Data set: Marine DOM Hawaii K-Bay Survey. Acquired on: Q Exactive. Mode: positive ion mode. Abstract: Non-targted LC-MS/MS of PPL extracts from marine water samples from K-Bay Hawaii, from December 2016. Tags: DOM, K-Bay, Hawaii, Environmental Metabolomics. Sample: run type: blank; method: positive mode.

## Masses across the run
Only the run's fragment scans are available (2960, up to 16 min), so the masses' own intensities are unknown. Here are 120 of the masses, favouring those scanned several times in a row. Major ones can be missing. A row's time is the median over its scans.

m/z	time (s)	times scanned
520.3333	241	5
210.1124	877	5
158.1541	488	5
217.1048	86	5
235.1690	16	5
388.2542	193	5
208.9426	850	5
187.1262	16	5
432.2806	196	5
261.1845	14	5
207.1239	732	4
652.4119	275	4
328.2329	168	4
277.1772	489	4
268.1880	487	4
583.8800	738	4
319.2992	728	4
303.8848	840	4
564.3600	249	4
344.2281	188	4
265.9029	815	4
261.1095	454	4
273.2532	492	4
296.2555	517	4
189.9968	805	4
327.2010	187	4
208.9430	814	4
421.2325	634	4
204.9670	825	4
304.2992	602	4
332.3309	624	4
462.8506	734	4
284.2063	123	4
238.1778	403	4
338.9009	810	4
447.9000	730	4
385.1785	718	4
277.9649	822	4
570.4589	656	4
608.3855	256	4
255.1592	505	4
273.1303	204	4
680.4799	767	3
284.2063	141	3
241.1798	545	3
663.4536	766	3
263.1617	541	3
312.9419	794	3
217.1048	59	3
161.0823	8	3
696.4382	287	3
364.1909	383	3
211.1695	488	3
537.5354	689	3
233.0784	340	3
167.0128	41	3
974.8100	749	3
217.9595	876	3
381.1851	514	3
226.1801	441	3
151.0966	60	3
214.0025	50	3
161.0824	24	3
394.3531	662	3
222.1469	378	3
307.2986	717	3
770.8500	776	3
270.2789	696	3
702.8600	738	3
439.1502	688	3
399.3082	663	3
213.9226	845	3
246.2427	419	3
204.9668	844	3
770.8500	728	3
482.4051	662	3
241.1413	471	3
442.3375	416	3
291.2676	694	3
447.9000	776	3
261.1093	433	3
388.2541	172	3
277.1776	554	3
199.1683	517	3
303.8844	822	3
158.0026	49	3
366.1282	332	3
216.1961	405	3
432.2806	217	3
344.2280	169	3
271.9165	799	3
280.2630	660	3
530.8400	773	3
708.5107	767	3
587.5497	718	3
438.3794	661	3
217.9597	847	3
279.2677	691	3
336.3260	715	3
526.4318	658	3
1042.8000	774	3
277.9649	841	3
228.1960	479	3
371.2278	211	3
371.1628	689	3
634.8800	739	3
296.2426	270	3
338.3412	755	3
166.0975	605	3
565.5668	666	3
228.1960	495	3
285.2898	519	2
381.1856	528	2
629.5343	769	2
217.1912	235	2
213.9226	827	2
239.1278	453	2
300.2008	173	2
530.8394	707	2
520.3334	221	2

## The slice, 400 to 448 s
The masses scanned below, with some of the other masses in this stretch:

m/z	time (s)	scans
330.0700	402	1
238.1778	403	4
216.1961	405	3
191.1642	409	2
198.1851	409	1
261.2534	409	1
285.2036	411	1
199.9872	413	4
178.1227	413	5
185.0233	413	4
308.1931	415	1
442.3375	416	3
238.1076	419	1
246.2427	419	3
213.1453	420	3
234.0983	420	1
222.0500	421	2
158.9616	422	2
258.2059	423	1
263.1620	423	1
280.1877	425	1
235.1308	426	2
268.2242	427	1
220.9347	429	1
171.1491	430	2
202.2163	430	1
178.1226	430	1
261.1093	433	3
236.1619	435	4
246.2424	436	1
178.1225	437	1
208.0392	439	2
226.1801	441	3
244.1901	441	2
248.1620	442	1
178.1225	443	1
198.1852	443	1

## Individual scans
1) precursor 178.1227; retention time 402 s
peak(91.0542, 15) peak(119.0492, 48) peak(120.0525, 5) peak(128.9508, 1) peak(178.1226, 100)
Ion formula C11H16NO+; adduct and structure open.
Chance of each structure for C11H16NO [M]+: trimethyl(phenacyl)azanium, C[N+](C)(C)CC(=O)c1ccccc1 51% | something else 49%
Fragment ions: 91.0542 C7H7+ | 119.0492 C8H7O+ | 178.1226 C11H16NO+ (precursor)

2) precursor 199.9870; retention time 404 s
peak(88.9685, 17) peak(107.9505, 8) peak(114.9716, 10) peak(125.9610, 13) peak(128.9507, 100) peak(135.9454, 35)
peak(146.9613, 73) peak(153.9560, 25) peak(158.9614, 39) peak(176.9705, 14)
Reads as inorganic or metal-containing ion.

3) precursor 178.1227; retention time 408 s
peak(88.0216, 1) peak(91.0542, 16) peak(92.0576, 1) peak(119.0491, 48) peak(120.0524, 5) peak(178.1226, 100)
Ion formula C11H16NO+; adduct and structure open.
Fragment ions: 91.0542 C7H7+ | 119.0491 C8H7O+ | 178.1226 C11H16NO+ (precursor)

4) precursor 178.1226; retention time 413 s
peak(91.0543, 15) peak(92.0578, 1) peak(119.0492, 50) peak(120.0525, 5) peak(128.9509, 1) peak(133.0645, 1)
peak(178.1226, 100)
Ion formula C11H16NO+; adduct and structure open.
Fragment ions: 91.0543 C7H7+ | 119.0492 C8H7O+ | 178.1226 C11H16NO+ (precursor)

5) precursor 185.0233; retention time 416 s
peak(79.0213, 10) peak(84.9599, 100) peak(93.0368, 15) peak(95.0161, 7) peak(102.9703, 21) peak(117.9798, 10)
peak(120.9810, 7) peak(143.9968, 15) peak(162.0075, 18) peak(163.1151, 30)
Reads as calcium adduct ion (CaC5H9N2O3+). This scan alone may not settle the call.

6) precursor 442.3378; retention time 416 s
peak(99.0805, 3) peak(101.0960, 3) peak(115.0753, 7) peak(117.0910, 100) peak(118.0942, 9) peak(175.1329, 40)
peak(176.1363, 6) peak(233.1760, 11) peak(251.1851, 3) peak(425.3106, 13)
Likely PPG (7), CC(O)COC(C)COC(C)COC(C)COC(C)COC(C)COC(C)CO (C21H44O8, [M+NH4]+).
Chance of each structure for C21H44O8 [M+NH4]+: PPG (7), CC(O)COC(C)COC(C)COC(C)COC(C)COC(C)COC(C)CO 75% | CC(O)COCC(C)OCC(C)OCC(C)OCC(C)OCC(C)OCC(C)O 4% | something else 21%
Fragment ions: 115.0753 C6H11O2+ | 117.0910 C6H13O2+ | 175.1329 C9H19O3+ | 233.1760 C12H25O4+ | 425.3106 C21H45O8+

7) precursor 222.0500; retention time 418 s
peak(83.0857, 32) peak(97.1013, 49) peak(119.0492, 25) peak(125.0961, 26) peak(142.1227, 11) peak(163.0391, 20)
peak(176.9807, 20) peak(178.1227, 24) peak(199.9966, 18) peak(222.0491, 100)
Tentative composition C8H17BrNO+. The call may need more than this one scan.

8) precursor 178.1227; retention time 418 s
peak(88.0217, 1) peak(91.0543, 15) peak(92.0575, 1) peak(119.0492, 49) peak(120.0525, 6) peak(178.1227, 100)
Ion formula C11H16NO+; adduct and structure open.
Fragment ions: 91.0543 C7H7+ | 119.0492 C8H7O+ | 178.1227 C11H16NO+ (precursor)

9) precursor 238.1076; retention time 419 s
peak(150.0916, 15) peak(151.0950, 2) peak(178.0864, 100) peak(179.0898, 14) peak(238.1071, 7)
Likely formula C12H15NO4 ([M+H]+, ion C12H16NO4+).
Fragment ions: 150.0916 C9H12NO+ | 178.0864 C10H12NO2+ | 238.1071 C12H16NO4+ (precursor)

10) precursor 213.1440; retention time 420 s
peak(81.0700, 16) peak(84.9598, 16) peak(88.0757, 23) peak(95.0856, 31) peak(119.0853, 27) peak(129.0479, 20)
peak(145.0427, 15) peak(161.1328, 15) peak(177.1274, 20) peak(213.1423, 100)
Low-mass fragments fit 95.0856 C7H11+, 81.0700 C6H9+. No formula scored well. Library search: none.

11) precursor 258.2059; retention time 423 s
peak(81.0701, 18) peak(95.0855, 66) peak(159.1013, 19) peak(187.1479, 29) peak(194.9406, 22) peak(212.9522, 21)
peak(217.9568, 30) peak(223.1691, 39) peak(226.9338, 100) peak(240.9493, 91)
Tentative composition C14H28NO3+. Some main peaks are unassigned, so the spectrum may be mixed.

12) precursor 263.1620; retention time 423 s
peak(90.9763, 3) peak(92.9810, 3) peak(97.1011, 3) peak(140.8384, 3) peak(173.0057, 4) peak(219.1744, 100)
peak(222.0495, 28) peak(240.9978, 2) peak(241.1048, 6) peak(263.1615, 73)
Tentative composition C14H24NaO3+. This ion alone may not settle the call.

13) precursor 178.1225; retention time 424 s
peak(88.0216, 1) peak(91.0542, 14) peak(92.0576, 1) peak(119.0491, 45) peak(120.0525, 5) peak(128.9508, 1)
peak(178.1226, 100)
Ion formula C11H16NO+; adduct and structure open.
Fragment ions: 91.0542 C7H7+ | 119.0491 C8H7O+ | 178.1226 C11H16NO+ (precursor)

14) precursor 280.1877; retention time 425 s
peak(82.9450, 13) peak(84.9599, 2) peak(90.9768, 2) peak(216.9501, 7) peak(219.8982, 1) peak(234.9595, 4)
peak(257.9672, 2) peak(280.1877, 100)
Tentative composition C14H27NNaO3+. This ion alone may not settle the call.

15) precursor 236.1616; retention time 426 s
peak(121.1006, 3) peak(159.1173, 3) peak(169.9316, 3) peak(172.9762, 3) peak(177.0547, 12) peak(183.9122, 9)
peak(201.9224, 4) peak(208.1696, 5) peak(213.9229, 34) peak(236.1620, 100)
Reads as inorganic or metal-containing ion. This scan alone may not settle the call.

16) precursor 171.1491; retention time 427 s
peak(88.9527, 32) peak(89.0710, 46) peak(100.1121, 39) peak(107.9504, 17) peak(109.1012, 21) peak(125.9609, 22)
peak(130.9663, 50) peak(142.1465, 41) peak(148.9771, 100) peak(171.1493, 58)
Likely formula C9H18N2O ([M+H]+, ion C9H19N2O+). Some main peaks are unassigned, so the spectrum may be mixed.

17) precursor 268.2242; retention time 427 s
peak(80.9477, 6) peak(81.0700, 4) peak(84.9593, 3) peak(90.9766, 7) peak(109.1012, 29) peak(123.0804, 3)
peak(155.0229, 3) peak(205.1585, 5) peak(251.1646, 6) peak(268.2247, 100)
Ion formula C14H31NNaO2+; adduct and structure open. This ion alone may not settle the call.
Fragment ions: 81.0700 C6H9+ | 109.1012 C8H13+ | 268.2247 C14H31NNaO2+ (precursor)

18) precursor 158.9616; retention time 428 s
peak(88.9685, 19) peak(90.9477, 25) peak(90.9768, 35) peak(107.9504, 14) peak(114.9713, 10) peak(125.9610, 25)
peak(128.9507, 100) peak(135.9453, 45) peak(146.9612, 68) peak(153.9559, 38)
Reads as salt cluster ion.

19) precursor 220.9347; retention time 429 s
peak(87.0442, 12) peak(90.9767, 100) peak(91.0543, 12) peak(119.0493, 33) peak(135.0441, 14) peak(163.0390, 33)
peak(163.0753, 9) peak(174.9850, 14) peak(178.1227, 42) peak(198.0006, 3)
No formula scored well. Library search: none.

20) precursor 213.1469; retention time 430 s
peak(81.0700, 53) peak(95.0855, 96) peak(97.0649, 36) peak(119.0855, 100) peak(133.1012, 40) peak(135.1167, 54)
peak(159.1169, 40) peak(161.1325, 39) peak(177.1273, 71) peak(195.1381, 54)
Low-mass fragments fit 161.1325 C12H17+, 135.1167 C10H15+, 95.0855 C7H11+, 81.0700 C6H9+. No formula scored well. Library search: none.

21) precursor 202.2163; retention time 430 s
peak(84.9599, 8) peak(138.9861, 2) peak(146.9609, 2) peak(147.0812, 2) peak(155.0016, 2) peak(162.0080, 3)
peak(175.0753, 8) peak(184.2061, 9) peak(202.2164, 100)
Tentative composition C12H28NO+.

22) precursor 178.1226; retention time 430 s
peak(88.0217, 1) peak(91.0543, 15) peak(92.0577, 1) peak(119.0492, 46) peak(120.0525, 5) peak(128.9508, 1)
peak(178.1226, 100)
Ion formula C11H16NO+; adduct and structure open.
Fragment ions: 91.0543 C7H7+ | 119.0492 C8H7O+ | 178.1226 C11H16NO+ (precursor)

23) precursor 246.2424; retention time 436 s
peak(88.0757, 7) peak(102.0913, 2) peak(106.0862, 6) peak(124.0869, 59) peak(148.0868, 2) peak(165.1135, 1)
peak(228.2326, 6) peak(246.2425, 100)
Ion formula C14H32NO2+; adduct and structure open.

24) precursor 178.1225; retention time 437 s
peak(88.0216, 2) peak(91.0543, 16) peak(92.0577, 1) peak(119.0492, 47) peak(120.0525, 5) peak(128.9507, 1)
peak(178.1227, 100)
Ion formula C11H16NO+; adduct and structure open.
Fragment ions: 91.0543 C7H7+ | 119.0492 C8H7O+ | 178.1227 C11H16NO+ (precursor)

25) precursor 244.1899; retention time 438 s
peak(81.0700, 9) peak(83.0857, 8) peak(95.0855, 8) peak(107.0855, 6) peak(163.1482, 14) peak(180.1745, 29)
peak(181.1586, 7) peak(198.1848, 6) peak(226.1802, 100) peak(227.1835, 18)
Likely formula C13H25NO3 ([M+H]+, ion C13H26NO3+).
Chance of each structure for C13H25NO3 [M+H]+: 13-amino-13-oxotridecanoic acid, NC(=O)CCCCCCCCCCCC(=O)O (in silico) 21% | something else 79%
Fragment ions: 81.0700 C6H9+ | 83.0857 C6H11+ | 95.0855 C7H11+ | 107.0855 C8H11+ | 163.1482 C12H19+ | 180.1745 C12H22N+ | 181.1586 C12H21O+ | 198.1848 C12H24NO+ | 226.1802 C13H24NO2+

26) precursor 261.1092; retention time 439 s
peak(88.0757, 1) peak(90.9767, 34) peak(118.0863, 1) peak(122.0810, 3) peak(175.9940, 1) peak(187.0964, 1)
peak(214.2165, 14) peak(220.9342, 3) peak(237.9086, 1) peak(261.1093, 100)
Tentative composition C13H18NaO4+. This scan alone may not settle the call.

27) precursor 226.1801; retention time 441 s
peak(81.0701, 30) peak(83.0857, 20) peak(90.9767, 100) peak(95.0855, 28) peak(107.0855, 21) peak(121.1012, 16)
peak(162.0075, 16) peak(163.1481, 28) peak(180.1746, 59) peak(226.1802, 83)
Comes out with scan 25, and the two masses fit one molecule, C13H25NO3, as [M+H]+ there and [M+H-H2O]+ here. That would make the ion C13H24NO2+.
Fragment ions: 81.0701 C6H9+ | 83.0857 C6H11+ | 95.0855 C7H11+ | 107.0855 C8H11+ | 121.1012 C9H13+ | 163.1481 C12H19+ | 180.1746 C12H22N+ | 226.1802 C13H24NO2+ (precursor)

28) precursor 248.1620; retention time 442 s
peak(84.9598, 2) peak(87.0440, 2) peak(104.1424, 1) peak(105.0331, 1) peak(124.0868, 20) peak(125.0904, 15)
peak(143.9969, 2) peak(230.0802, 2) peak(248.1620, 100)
Tentative composition C13H23NNaO2+. This ion alone may not settle the call.
Fragment ions: 87.0440 C4H7O2+ | 105.0331 C7H5O+ | 248.1620 C13H23NNaO2+ (precursor)

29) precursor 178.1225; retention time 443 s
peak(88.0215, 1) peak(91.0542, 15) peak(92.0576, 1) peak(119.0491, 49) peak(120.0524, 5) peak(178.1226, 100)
Ion formula C11H16NO+; adduct and structure open.
Fragment ions: 91.0542 C7H7+ | 119.0491 C8H7O+ | 178.1226 C11H16NO+ (precursor)

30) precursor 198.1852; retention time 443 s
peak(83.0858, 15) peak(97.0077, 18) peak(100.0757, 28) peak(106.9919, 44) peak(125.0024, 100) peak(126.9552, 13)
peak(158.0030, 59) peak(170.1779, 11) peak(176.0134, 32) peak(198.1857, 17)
Ion formula C12H24NO+; adduct and structure open. This scan alone may not settle the call. Some main peaks are unassigned, so the spectrum may be mixed.

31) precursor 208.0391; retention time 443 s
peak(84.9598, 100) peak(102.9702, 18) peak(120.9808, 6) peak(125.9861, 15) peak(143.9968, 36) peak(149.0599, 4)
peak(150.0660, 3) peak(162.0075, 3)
Reads as calcium adduct ion (CaC7H10N3O2+).

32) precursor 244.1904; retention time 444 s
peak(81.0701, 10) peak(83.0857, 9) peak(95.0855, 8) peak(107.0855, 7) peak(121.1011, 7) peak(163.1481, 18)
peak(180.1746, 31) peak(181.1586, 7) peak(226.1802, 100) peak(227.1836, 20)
Likely formula C13H25NO3 ([M+H]+, ion C13H26NO3+). Likely class: Fatty Acyls.
Chance of each structure for C13H25NO3 [M+H]+: 13-amino-13-oxotridecanoic acid, NC(=O)CCCCCCCCCCCC(=O)O (in silico) 21% | something else 79%
Fragment ions: 81.0701 C6H9+ | 83.0857 C6H11+ | 95.0855 C7H11+ | 107.0855 C8H11+ | 121.1011 C9H13+ | 163.1481 C12H19+ | 180.1746 C12H22N+ | 181.1586 C12H21O+ | 226.1802 C13H24NO2+

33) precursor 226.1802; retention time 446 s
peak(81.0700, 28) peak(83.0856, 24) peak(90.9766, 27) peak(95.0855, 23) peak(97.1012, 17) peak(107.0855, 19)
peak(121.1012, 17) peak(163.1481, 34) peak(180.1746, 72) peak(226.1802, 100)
Comes out with scan 25, and together they fit one molecule, C13H25NO3, as [M+H]+ there and [M+H-H2O]+ here. That would make the ion C13H24NO2+.
Fragment ions: 81.0700 C6H9+ | 83.0856 C6H11+ | 95.0855 C7H11+ | 97.1012 C7H13+ | 107.0855 C8H11+ | 121.1012 C9H13+ | 163.1481 C12H19+ | 180.1746 C12H22N+ | 226.1802 C13H24NO2+ (precursor)

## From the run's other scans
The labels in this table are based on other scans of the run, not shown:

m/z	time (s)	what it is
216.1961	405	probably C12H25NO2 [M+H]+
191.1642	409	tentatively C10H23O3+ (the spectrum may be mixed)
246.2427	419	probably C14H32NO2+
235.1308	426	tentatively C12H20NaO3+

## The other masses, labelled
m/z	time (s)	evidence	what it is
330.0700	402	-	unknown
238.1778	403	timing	probably [M+Na]+ of the molecule that gives 216.1961 (C12H25NO2)
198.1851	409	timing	probably [M+H-H2O]+ of the molecule that gives 216.1961 (C12H25NO2)
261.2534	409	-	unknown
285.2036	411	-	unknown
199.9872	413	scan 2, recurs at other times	probably an inorganic or metal-containing ion (perhaps background, or a peak's tail)
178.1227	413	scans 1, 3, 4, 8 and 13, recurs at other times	C11H16NO+ (perhaps background, or a peak's tail)
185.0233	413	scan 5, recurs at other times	probably a calcium adduct ion (perhaps background, or a peak's tail)
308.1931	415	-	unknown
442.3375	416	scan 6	likely PPG (7), C21H44O8 [M+NH4]+, usually a lab contaminant
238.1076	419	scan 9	probably C12H15NO4 [M+H]+
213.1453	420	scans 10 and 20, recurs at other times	unknown (perhaps background, or a peak's tail)
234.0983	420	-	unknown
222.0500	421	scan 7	tentatively C8H17BrNO+
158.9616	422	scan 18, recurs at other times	probably a salt cluster ion (perhaps background, or a peak's tail)
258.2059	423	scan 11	tentatively C14H28NO3+ (the spectrum may be mixed)
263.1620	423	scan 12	tentatively C14H24NaO3+
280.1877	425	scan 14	tentatively C14H27NNaO3+
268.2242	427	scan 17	probably C14H31NNaO2+
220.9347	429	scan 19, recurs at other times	unknown (perhaps background, or a peak's tail)
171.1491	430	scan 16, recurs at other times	probably C9H18N2O [M+H]+ (the spectrum may be mixed) (perhaps background, or a peak's tail)
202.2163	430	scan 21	tentatively C12H28NO+
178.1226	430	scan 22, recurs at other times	C11H16NO+ (perhaps background, or a peak's tail)
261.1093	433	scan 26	tentatively C13H18NaO4+
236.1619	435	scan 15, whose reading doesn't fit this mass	unknown
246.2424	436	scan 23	probably C14H32NO2+
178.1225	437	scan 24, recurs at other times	C11H16NO+ (perhaps background, or a peak's tail)
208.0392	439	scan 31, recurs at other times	probably a calcium adduct ion (perhaps background, or a peak's tail)
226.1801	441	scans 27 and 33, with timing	probably [M+H-H2O]+ of the molecule that gives 244.1901 (C13H25NO3)
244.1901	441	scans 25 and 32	probably C13H25NO3 [M+H]+
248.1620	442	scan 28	tentatively C13H23NNaO2+
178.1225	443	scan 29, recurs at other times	C11H16NO+ (perhaps background, or a peak's tail)
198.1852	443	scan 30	probably C12H24NO+ (the spectrum may be mixed)

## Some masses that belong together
- At 405 s, 3 masses probably come from one molecule, C12H25NO2: 216.1961 [M+H]+, 238.1778 [M+Na]+ and 198.1851 [M+H-H2O]+.
- At 441 s, 2 masses probably come from one molecule, C13H25NO3: 244.1901 [M+H]+ and 226.1801 [M+H-H2O]+.